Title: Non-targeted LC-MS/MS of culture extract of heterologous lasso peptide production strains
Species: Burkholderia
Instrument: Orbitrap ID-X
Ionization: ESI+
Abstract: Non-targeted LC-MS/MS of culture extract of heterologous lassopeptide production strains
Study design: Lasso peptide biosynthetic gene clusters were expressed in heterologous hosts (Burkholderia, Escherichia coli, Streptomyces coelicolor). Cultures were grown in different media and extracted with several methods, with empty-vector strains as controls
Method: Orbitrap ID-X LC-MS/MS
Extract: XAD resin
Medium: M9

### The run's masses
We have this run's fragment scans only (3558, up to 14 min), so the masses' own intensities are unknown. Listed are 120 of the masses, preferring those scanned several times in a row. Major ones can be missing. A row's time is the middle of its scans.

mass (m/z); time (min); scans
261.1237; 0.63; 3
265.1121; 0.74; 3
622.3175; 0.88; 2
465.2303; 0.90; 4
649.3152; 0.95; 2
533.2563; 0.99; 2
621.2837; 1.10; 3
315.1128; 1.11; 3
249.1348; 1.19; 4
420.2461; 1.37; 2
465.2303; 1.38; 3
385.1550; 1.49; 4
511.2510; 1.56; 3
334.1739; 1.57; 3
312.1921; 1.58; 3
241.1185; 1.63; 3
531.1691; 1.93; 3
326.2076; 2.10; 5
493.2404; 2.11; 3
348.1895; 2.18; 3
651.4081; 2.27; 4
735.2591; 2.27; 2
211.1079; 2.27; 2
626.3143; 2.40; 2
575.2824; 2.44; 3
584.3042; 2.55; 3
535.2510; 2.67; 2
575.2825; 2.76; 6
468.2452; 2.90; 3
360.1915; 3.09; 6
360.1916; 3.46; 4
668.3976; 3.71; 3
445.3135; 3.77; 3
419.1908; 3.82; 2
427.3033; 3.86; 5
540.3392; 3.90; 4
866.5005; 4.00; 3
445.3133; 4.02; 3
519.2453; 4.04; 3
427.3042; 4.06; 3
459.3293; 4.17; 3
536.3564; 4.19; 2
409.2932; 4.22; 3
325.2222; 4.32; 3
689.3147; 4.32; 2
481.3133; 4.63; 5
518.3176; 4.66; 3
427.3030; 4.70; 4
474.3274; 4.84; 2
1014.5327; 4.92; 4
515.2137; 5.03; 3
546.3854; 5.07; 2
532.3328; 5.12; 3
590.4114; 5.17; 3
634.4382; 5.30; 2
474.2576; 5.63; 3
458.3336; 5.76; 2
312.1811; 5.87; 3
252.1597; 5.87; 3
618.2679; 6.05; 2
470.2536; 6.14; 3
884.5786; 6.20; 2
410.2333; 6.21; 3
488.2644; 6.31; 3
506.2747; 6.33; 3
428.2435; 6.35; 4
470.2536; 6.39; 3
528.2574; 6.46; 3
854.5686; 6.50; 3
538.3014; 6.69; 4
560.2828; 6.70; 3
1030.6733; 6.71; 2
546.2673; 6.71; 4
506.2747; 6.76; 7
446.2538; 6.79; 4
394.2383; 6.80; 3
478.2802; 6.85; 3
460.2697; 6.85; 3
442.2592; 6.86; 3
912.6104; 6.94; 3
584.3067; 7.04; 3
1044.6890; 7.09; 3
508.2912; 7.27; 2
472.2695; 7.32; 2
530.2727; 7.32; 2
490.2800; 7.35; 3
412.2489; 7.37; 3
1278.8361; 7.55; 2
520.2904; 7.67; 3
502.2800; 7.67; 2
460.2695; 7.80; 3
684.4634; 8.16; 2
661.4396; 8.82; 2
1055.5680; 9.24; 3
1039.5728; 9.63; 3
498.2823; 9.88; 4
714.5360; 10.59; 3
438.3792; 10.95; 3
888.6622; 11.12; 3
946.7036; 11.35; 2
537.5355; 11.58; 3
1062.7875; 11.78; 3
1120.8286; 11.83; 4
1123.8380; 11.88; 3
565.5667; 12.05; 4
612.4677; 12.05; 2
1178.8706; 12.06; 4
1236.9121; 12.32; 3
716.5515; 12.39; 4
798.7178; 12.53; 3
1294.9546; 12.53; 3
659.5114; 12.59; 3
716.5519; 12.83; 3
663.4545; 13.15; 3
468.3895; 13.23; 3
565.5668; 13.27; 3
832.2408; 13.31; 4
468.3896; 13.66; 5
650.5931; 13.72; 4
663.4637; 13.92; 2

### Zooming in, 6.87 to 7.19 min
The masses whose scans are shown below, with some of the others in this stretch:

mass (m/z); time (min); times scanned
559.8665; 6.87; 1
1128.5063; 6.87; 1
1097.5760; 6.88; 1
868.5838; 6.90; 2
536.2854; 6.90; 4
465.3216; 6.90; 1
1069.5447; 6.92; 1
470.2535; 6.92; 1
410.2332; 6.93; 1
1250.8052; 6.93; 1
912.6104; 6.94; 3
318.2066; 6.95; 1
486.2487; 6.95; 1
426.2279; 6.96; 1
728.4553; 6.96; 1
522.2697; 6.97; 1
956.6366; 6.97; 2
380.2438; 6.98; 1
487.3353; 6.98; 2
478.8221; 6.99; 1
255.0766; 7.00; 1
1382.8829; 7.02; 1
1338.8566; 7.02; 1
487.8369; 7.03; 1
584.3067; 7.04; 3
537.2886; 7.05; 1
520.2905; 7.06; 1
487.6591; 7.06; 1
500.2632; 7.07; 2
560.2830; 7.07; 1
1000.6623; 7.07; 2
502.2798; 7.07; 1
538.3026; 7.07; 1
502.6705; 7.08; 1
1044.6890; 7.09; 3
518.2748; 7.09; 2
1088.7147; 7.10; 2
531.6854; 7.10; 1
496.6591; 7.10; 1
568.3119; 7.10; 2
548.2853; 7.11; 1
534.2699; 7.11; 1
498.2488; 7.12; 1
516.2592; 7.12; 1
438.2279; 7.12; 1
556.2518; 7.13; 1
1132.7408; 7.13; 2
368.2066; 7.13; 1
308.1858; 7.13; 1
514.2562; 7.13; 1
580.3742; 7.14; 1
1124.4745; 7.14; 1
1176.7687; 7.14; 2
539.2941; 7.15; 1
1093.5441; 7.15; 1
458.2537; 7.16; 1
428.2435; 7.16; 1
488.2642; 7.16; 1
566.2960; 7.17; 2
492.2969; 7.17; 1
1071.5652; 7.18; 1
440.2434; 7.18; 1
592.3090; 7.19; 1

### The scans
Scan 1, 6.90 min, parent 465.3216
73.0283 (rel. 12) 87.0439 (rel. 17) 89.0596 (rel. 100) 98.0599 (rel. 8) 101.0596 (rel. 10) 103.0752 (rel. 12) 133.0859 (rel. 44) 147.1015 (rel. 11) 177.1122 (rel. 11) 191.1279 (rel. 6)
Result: Ion formula probably C27H45O6+. The call may need more than this one scan.
Annotated peaks:
- 191.1279: C9H19O4+
- 147.1015: C7H15O3+
- 103.0752: C5H11O2+
- 101.0596: C5H9O2+
- 87.0439: C4H7O2+
- 73.0283: C3H5O2+

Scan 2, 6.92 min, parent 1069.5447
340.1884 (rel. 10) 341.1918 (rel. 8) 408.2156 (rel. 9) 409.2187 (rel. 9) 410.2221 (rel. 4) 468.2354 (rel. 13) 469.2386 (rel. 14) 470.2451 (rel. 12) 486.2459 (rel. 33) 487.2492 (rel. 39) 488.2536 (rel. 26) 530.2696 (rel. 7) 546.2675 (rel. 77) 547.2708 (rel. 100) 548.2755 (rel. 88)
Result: The ion is C54H82N2NaO18+. This ion alone may not settle the call. Some main peaks are unassigned, so the spectrum may be mixed.

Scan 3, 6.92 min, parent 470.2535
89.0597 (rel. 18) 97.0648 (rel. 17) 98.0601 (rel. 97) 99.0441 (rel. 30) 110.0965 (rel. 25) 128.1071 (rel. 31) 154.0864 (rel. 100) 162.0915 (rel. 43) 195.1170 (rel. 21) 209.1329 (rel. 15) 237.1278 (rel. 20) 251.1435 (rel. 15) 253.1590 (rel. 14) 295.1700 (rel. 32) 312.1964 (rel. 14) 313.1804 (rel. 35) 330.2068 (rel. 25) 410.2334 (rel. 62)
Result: The ion is C27H36NO6+.
Annotated peaks:
- 410.2334: C25H32NO4+ loss of C2H4O2
- 330.2068: C20H28NO3+
- 313.1804: C20H25O3+
- 312.1964: C20H26NO2+
- 295.1700: C20H23O2+
- 253.1590: C18H21O+
- 251.1435: C18H19O+
- 237.1278: C17H17O+
- 209.1329: C16H17+
- 195.1170: C15H15+
- 162.0915: C10H12NO+
- 154.0864: C8H12NO2+
- 128.1071: C7H14NO+
- 110.0965: C7H12N+
- 99.0441: C5H7O2+
- 98.0601: C5H8NO+
- 97.0648: C6H9O+

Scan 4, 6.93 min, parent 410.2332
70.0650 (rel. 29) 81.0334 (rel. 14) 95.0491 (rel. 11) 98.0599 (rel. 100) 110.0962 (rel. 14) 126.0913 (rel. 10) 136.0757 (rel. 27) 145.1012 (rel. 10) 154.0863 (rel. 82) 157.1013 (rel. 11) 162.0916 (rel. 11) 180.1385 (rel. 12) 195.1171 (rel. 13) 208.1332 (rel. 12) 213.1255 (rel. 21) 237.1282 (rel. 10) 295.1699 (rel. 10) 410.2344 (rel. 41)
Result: Ion formula probably C25H32NO4+. This ion alone may not settle the call.
Annotated peaks:
- 410.2344: C25H32NO4+ (precursor)
- 295.1699: C20H23O2+
- 237.1282: C17H17O+
- 208.1332: C12H18NO2+
- 195.1171: C15H15+
- 180.1385: C11H18NO+
- 162.0916: C10H12NO+
- 157.1013: C12H13+
- 154.0863: C8H12NO2+
- 145.1012: C11H13+
- 136.0757: C8H10NO+
- 126.0913: C7H12NO+
- 110.0962: C7H12N+
- 98.0599: C5H8NO+
- 95.0491: C6H7O+
- 81.0334: C5H5O+
- 70.0650: C4H8N+

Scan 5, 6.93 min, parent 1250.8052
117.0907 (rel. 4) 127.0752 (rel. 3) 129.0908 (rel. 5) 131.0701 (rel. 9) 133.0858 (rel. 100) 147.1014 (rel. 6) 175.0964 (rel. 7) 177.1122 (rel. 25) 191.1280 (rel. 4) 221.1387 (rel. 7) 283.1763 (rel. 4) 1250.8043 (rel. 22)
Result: Small ions: 147.1014 C7H15O3+, 131.0701 C6H11O3+, 129.0908 C7H13O2+.

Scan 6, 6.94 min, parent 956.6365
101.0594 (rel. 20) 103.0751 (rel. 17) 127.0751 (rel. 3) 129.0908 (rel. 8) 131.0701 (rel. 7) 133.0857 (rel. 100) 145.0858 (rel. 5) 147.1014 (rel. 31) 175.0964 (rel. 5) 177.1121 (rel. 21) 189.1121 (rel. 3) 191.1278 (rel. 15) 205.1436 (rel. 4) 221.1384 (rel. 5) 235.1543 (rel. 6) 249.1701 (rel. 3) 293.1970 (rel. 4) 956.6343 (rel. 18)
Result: Small ions: 147.1014 C7H15O3+, 131.0701 C6H11O3+, 129.0908 C7H13O2+, 103.0751 C5H11O2+, 101.0594 C5H9O2+.

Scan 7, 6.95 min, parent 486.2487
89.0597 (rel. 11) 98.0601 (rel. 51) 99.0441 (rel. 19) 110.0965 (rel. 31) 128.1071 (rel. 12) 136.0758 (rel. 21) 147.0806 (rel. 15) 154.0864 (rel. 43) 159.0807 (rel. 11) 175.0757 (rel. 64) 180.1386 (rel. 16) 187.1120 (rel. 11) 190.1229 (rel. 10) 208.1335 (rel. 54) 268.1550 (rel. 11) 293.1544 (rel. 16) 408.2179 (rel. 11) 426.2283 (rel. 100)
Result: The ion is C27H36NO7+.
Annotated peaks:
- 426.2283: C25H32NO5+ loss of C2H4O2
- 408.2179: C25H30NO4+ loss of C2H6O3
- 268.1550: C14H22NO4+
- 208.1335: C12H18NO2+
- 190.1229: C12H16NO+
- 187.1120: C13H15O+
- 180.1386: C11H18NO+
- 175.0757: C11H11O2+
- 159.0807: C11H11O+
- 154.0864: C8H12NO2+
- 147.0806: C10H11O+
- 136.0758: C8H10NO+
- 128.1071: C7H14NO+
- 110.0965: C7H12N+
- 99.0441: C5H7O2+
- 98.0601: C5H8NO+

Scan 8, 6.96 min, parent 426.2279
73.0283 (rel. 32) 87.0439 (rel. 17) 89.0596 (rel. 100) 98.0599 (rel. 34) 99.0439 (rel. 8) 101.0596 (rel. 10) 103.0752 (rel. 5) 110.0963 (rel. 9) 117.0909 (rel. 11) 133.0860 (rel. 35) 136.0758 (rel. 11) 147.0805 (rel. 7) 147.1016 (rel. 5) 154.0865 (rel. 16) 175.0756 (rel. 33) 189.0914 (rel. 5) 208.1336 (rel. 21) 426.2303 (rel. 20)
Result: Ion formula probably C25H32NO5+.
Annotated peaks:
- 426.2303: C25H32NO5+ (precursor)
- 208.1336: C12H18NO2+
- 189.0914: C12H13O2+
- 175.0756: C11H11O2+
- 154.0865: C8H12NO2+
- 147.1016: C7H15O3+
- 147.0805: C10H11O+
- 136.0758: C8H10NO+
- 117.0909: C6H13O2+
- 110.0963: C7H12N+
- 103.0752: C5H11O2+
- 101.0596: C5H9O2+
- 99.0439: C5H7O2+
- 98.0599: C5H8NO+
- 87.0439: C4H7O2+
- 73.0283: C3H5O2+

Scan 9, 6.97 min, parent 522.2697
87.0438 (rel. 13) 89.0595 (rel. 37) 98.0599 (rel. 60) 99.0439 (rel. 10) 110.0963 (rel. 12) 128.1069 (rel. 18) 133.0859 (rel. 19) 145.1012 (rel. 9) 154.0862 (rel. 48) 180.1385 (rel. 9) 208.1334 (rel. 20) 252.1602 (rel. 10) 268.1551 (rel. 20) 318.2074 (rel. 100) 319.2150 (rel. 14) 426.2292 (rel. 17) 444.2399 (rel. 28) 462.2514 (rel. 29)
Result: Ion C27H40NO9+, likely [M+H]+ of C27H39NO9; structure open.
Annotated peaks:
- 268.1551: C14H22NO4+
- 252.1602: C14H22NO3+
- 208.1334: C12H18NO2+
- 180.1385: C11H18NO+
- 154.0862: C8H12NO2+
- 145.1012: C11H13+
- 128.1069: C7H14NO+
- 110.0963: C7H12N+
- 99.0439: C5H7O2+
- 98.0599: C5H8NO+
- 89.0595: C4H9O2+
- 87.0438: C4H7O2+

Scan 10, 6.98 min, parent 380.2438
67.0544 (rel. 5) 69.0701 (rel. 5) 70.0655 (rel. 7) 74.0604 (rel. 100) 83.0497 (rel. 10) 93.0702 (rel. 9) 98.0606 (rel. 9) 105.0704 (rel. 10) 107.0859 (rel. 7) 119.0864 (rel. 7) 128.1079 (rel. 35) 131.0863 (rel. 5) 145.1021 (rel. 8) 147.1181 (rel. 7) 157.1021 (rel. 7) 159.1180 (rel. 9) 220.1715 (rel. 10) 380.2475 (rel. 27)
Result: Ion C21H34NO5+, likely [M+H]+ of C21H33NO5; structure open.
Annotated peaks:
- 131.0863: C10H11+
- 119.0864: C9H11+
- 107.0859: C8H11+
- 105.0704: C8H9+
- 98.0606: C5H8NO+
- 93.0702: C7H9+
- 83.0497: C5H7O+
- 74.0604: C3H8NO+
- 70.0655: C4H8N+
- 69.0701: C5H9+
- 67.0544: C5H7+

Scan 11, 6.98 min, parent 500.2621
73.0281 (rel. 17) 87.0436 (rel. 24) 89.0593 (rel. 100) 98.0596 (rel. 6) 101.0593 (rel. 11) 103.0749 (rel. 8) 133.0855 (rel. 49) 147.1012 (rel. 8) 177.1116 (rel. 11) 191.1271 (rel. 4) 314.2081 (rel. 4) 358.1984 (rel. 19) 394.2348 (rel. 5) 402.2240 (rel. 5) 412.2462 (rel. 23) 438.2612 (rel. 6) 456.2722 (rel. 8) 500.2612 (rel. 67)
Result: Ion formula probably C26H39NNaO7+. This ion alone may not settle the call.
Annotated peaks:
- 500.2612: C26H39NNaO7+ (precursor)
- 456.2722: C25H39NNaO5+ loss of CO2
- 438.2612: C25H37NNaO4+ loss of CH2O3
- 412.2462: C23H35NNaO4+ loss of C3H4O3
- 402.2240: C21H33NNaO5+ loss of C5H6O2
- 394.2348: C23H33NNaO3+
- 358.1984: C19H29NNaO4+
- 314.2081: C18H29NNaO2+
- 191.1271: C9H19O4+
- 147.1012: C7H15O3+
- 103.0749: C5H11O2+
- 101.0593: C5H9O2+
- 98.0596: C5H8NO+
- 87.0436: C4H7O2+
- 73.0281: C3H5O2+

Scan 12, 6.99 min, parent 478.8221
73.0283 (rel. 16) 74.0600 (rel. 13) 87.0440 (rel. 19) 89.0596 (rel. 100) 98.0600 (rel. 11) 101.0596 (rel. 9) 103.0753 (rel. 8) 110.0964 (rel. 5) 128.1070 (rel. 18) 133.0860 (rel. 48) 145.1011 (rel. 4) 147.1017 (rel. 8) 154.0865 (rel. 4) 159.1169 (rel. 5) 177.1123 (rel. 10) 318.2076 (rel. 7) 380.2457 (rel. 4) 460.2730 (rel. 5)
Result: Small ions: 159.1169 C12H15+, 147.1017 C7H15O3+, 128.1070 C7H14NO+, 103.0753 C5H11O2+, 101.0596 C5H9O2+, 98.0600 C5H8NO+, 89.0596 C4H9O2+, 87.0440 C4H7O2+, 74.0600 C3H8NO+, 73.0283 C3H5O2+. Often a marker: 89.0596 (polyethylene glycol unit); isomers are possible.

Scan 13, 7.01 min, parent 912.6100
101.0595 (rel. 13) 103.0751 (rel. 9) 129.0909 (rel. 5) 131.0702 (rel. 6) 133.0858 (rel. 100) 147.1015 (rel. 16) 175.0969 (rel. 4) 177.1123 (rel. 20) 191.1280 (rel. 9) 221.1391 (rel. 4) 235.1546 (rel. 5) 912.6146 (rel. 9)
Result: Small ions: 147.1015 C7H15O3+, 131.0702 C6H11O3+, 129.0909 C7H13O2+, 103.0751 C5H11O2+, 101.0595 C5H9O2+.

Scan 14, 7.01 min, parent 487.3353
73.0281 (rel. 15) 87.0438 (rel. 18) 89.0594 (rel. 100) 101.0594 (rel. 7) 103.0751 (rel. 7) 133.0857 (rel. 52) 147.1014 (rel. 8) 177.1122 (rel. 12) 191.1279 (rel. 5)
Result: Small ions: 147.1014 C7H15O3+, 103.0751 C5H11O2+, 101.0594 C5H9O2+, 89.0594 C4H9O2+, 87.0438 C4H7O2+, 73.0281 C3H5O2+. Often a marker: 89.0594 (polyethylene glycol unit); isomers are possible.

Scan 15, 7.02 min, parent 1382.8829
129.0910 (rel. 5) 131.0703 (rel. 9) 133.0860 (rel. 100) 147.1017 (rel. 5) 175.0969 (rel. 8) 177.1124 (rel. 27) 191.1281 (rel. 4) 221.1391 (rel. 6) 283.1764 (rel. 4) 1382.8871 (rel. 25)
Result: Small ions: 147.1017 C7H15O3+, 131.0703 C6H11O3+.

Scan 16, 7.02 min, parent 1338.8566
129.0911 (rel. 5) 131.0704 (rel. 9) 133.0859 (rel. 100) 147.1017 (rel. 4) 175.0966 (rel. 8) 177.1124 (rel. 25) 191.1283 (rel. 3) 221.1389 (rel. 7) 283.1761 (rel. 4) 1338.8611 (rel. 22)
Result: Small ions: 131.0704 C6H11O3+, 129.0911 C7H13O2+.

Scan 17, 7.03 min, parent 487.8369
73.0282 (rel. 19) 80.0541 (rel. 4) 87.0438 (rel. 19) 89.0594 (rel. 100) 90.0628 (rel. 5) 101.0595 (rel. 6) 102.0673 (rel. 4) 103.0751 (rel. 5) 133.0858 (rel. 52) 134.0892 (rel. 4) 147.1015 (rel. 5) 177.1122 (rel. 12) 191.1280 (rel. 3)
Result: Small ions: 147.1015 C7H15O3+, 101.0595 C5H9O2+, 89.0594 C4H9O2+, 87.0438 C4H7O2+, 73.0282 C3H5O2+. Often a marker: 89.0594 (polyethylene glycol unit); isomers are possible.

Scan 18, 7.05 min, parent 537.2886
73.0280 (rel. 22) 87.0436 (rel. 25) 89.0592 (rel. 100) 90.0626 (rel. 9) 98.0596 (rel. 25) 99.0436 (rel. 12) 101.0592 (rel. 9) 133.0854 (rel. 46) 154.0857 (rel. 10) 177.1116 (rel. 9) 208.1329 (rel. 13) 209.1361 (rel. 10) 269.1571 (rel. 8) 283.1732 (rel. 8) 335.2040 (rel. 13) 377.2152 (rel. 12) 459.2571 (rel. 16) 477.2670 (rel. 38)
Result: Tentatively Thailanstatin A, CC(=O)OC(C)C=CC(=O)NC1CC(C)C(CC=C(C)C=CC2OC(CC(=O)O)CC3(CO3)C2O)OC1C or a related isomer (C28H41NO9, [M+H]+). What was isolated is the M+1 isotope of that ion.

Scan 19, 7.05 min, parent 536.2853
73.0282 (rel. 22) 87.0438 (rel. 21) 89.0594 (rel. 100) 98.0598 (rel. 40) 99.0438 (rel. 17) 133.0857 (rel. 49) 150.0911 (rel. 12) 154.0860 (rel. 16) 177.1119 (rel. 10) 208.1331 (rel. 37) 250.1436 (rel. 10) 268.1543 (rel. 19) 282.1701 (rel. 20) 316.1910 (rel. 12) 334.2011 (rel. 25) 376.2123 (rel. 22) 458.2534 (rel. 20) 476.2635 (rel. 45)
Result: The ion is C28H42NO9+.
Annotated peaks:
- 476.2635: C26H38NO7+ loss of C2H4O2
- 458.2534: C26H36NO6+ loss of C2H6O3
- 376.2123: C21H30NO5+
- 334.2011: C19H28NO4+
- 316.1910: C19H26NO3+
- 282.1701: C15H24NO4+
- 268.1543: C14H22NO4+
- 250.1436: C14H20NO3+
- 208.1331: C12H18NO2+
- 177.1119: C8H17O4+
- 154.0860: C8H12NO2+
- 150.0911: C9H12NO+
- 99.0438: C5H7O2+
- 98.0598: C5H8NO+
- 89.0594: C4H9O2+
- 87.0438: C4H7O2+
- 73.0282: C3H5O2+

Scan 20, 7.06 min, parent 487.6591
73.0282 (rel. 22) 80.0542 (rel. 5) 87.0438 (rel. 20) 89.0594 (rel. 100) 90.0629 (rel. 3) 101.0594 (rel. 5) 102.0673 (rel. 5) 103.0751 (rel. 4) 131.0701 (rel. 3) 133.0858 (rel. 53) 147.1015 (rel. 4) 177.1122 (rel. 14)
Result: Small ions: 101.0594 C5H9O2+, 89.0594 C4H9O2+, 87.0438 C4H7O2+, 73.0282 C3H5O2+. Often a marker: 89.0594 (polyethylene glycol unit); isomers are possible.

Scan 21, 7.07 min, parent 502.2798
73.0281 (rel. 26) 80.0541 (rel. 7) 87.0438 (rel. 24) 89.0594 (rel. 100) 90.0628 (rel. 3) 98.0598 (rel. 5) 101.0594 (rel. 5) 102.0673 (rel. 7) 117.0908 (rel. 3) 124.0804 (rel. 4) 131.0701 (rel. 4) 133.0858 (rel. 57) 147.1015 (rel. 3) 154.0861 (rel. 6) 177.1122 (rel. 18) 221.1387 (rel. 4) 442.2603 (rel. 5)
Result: Ion formula probably C28H40NO7+.
Annotated peaks:
- 154.0861: C8H12NO2+
- 101.0594: C5H9O2+
- 98.0598: C5H8NO+
- 87.0438: C4H7O2+
- 73.0281: C3H5O2+

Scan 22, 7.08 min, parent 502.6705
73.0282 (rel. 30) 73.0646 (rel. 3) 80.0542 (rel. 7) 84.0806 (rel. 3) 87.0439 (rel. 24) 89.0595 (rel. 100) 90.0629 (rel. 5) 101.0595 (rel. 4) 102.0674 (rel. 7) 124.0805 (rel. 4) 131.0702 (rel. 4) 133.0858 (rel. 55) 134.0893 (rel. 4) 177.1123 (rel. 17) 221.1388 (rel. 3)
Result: Small ions: 89.0595 C4H9O2+, 87.0439 C4H7O2+, 73.0282 C3H5O2+. Often a marker: 89.0595 (polyethylene glycol unit); isomers are possible.

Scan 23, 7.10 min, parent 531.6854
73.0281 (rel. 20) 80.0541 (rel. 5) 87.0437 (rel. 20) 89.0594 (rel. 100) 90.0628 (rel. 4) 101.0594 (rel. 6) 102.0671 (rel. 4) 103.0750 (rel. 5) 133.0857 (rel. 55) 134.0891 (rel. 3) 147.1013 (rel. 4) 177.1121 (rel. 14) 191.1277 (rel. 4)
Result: Small ions: 101.0594 C5H9O2+, 89.0594 C4H9O2+, 87.0437 C4H7O2+, 73.0281 C3H5O2+. Often a marker: 89.0594 (polyethylene glycol unit); isomers are possible.

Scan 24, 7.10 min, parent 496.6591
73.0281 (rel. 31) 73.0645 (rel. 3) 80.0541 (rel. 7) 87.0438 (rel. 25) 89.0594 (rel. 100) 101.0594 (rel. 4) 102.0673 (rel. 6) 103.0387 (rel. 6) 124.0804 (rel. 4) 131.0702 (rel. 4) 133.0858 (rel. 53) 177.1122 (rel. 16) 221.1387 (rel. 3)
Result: Small ions: 103.0387 C4H7O3+, 89.0594 C4H9O2+, 87.0438 C4H7O2+, 73.0281 C3H5O2+. Often a marker: 89.0594 (polyethylene glycol unit); isomers are possible.

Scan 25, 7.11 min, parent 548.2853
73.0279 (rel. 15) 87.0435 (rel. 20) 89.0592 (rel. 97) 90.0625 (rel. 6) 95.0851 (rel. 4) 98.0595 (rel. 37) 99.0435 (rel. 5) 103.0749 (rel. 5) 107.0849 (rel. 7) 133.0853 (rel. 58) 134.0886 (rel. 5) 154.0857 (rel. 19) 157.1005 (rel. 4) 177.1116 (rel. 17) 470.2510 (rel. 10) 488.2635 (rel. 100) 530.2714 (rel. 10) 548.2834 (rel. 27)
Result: Ion C27H43NNaO9+, likely [M+Na]+ of C27H43NO9; structure open.
Annotated peaks:
- 548.2834: C27H43NNaO9+ (precursor)
- 530.2714: C27H41NNaO8+ loss of H2O
- 488.2635: C27H38NO7+
- 470.2510: C25H37NNaO6+ loss of C2H6O3
- 177.1116: C8H17O4+
- 157.1005: C12H13+
- 154.0857: C8H12NO2+
- 107.0849: C8H11+
- 103.0749: C5H11O2+
- 99.0435: C5H7O2+
- 98.0595: C5H8NO+
- 95.0851: C7H11+
- 89.0592: C4H9O2+
- 87.0435: C4H7O2+
- 73.0279: C3H5O2+
Candidates for C27H43NO9 [M+Na]+, with the chance of each:
- Spliceostatin H, CC(=O)OC(C)C=CC(=O)NC1CC(C)C(CC=C(C)C=CC2OC(C)(O)CC(O)(CO)C2O)OC1C (10%)
- CC(=O)OC(C)C=CC(=O)NC1CC(C)C(CC=C(C)CCC2OC(C)(O)C(O)C3(CO3)C2O)OC1C (4%)
- not listed (86%)

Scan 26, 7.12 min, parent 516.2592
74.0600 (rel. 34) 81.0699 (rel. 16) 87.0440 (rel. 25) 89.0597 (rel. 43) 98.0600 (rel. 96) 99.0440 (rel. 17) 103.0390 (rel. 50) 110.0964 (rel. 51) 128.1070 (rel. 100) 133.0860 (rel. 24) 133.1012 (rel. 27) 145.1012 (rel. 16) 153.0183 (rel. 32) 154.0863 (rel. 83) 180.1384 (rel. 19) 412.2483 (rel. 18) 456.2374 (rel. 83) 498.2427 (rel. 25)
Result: The ion is C28H38NO8+. This ion alone may not settle the call.
Annotated peaks:
- 456.2374: C26H34NO6+ loss of C2H4O2
- 412.2483: C25H34NO4+
- 180.1384: C11H18NO+
- 154.0863: C8H12NO2+
- 153.0183: C7H5O4+
- 145.1012: C11H13+
- 128.1070: C7H14NO+
- 110.0964: C7H12N+
- 103.0390: C4H7O3+
- 99.0440: C5H7O2+
- 98.0600: C5H8NO+
- 87.0440: C4H7O2+
- 81.0699: C6H9+
- 74.0600: C3H8NO+

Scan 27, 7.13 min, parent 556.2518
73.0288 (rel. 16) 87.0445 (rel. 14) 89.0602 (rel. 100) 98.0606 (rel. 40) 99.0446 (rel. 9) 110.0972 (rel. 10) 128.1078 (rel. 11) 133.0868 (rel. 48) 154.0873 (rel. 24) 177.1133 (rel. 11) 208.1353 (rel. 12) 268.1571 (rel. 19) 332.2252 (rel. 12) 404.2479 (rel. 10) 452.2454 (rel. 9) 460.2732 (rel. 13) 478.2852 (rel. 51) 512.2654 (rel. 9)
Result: The ion is C28H39NNaO9+. This ion alone may not settle the call.
Annotated peaks:
- 128.1078: C7H14NO+
- 110.0972: C7H12N+
- 99.0446: C5H7O2+
- 98.0606: C5H8NO+
- 89.0602: C4H9O2+
- 87.0445: C4H7O2+
- 73.0288: C3H5O2+

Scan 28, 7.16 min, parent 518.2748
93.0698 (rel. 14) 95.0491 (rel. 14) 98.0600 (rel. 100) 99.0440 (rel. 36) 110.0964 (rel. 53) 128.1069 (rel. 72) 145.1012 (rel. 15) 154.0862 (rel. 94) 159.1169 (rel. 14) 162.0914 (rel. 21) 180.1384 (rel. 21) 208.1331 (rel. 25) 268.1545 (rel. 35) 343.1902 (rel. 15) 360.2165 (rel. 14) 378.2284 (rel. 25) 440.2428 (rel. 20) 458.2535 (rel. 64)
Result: Tentatively Thailanstatin A, CC(=O)OC(C)C=CC(=O)NC1CC(C)C(CC=C(C)C=CC2OC(CC(=O)O)CC3(CO3)C2O)OC1C or a related isomer (C28H41NO9, [M+H-H2O]+).
Annotated peaks:
- 458.2535: C26H36NO6+ loss of C2H4O2
- 440.2428: C26H34NO5+ loss of C2H6O3
- 360.2165: C21H30NO4+
- 343.1902: C21H27O4+
- 268.1545: C14H22NO4+
- 208.1331: C12H18NO2+
- 180.1384: C11H18NO+
- 162.0914: C10H12NO+
- 159.1169: C12H15+
- 154.0862: C8H12NO2+
- 145.1012: C11H13+
- 128.1069: C7H14NO+
- 110.0964: C7H12N+
- 99.0440: C5H7O2+
- 98.0600: C5H8NO+
- 95.0491: C6H7O+
- 93.0698: C7H9+
Candidates for C28H41NO9 [M+H-H2O]+, with the chance of each:
- Thailanstatin A, CC(=O)OC(C)C=CC(=O)NC1CC(C)C(CC=C(C)C=CC2OC(CC(=O)O)CC3(CO3)C2O)OC1C (37%)
- CC(=O)OC(C)C=CC(=O)NC1CC(C)C(CC=C(C)C=CC2CC3(CO3)CC(O)(CC(=O)O)O2)OC1C (6%)
- not listed (57%)

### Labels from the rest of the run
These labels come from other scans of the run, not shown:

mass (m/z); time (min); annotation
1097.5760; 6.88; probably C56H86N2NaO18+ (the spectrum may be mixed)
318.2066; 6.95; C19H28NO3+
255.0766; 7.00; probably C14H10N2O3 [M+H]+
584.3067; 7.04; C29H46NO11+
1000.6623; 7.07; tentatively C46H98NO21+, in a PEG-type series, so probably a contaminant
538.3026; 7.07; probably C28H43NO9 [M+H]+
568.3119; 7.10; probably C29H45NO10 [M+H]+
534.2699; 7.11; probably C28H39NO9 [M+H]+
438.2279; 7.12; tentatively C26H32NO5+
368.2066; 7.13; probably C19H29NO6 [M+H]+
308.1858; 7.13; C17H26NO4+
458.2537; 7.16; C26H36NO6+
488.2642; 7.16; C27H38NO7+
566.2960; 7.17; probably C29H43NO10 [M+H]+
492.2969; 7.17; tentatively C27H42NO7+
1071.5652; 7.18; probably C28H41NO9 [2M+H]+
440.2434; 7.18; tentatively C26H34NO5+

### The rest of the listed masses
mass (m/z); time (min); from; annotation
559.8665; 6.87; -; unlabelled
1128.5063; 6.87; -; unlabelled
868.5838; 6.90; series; probably an ethoxylated polymer, in a series 44.026 Da apart in neutral mass
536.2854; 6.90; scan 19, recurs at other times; C28H42NO9+ (perhaps background, or a peak's tail)
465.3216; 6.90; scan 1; tentatively C27H45O6+
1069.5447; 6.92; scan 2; probably C54H82N2NaO18+ (the spectrum may be mixed)
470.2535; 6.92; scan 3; C27H36NO6+
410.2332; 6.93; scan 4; tentatively C25H32NO4+
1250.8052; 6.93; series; probably an ethoxylated polymer, in a series 44.026 Da apart in neutral mass
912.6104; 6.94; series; probably an ethoxylated polymer, in a series 44.026 Da apart in neutral mass
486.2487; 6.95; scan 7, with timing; probably [M+H-2H2O]+ of the molecule that gives 522.2697 (C27H39NO9)
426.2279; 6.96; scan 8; tentatively C25H32NO5+
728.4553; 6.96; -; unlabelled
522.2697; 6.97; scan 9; probably C27H39NO9 [M+H]+
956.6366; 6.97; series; probably an ethoxylated polymer, in a series 44.026 Da apart in neutral mass
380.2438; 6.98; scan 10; probably C21H33NO5 [M+H]+
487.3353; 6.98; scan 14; unlabelled
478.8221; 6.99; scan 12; unlabelled
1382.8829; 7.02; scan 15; unlabelled
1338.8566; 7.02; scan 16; unlabelled
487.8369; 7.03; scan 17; unlabelled
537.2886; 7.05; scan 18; perhaps an isotope peak of C28H42NO9+
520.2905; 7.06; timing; probably [M+H-H2O]+ of the molecule that gives 538.3026 (C28H43NO9)
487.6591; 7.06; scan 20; unlabelled
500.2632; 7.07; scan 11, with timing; tentatively C26H39NNaO7+, though it may just be [M+H-2H2O]+ of the molecule that gives 518.2748 (tentatively Thailanstatin A or an isomer)
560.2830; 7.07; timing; probably [M+Na]+ of the molecule that gives 538.3026 (C28H43NO9)
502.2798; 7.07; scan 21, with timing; probably [M+H-2H2O]+ of the molecule that gives 538.3026 (C28H43NO9)
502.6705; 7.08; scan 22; unlabelled
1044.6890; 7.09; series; probably an ethoxylated polymer, in a series 44.026 Da apart in neutral mass
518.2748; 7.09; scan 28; tentatively Thailanstatin A or an isomer, C28H41NO9 [M+H-H2O]+
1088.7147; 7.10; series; probably an ethoxylated polymer, in a series 44.026 Da apart in neutral mass
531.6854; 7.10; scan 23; unlabelled
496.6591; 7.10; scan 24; unlabelled
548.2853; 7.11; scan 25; probably C27H43NO9 [M+Na]+
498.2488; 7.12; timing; probably [M+H-2H2O]+ of the molecule that gives 534.2699 (C28H39NO9)
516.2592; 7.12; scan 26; probably C28H38NO8+
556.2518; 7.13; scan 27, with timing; probably [M+Na]+ of the molecule that gives 534.2699 (C28H39NO9)
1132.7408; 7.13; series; probably an ethoxylated polymer, in a series 44.026 Da apart in neutral mass
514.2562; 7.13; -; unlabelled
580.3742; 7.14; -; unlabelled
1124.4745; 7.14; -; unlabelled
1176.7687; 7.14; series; probably an ethoxylated polymer, in a series 44.026 Da apart in neutral mass
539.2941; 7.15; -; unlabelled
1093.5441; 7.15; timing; probably [2M+Na]+ of the molecule that gives 518.2748 (tentatively Thailanstatin A or an isomer)
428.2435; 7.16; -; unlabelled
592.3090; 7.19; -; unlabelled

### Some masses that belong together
- At 6.97 min, 2 masses probably come from one molecule, C27H39NO9: 522.2697 [M+H]+ and 486.2487 [M+H-2H2O]+.
- At 7.07 min, 4 masses probably come from one molecule, C28H43NO9: 538.3026 [M+H]+, 560.2830 [M+Na]+, 520.2905 [M+H-H2O]+ and 502.2798 [M+H-2H2O]+.
- At 7.09 min, 2 masses probably come from one molecule, tentatively Thailanstatin A or an isomer (C28H41NO9): 518.2748 [M+H-H2O]+ and 1093.5441 [2M+Na]+.
- At 7.11 min, 3 masses probably come from one molecule, C28H39NO9: 534.2699 [M+H]+, 556.2518 [M+Na]+ and 498.2488 [M+H-2H2O]+.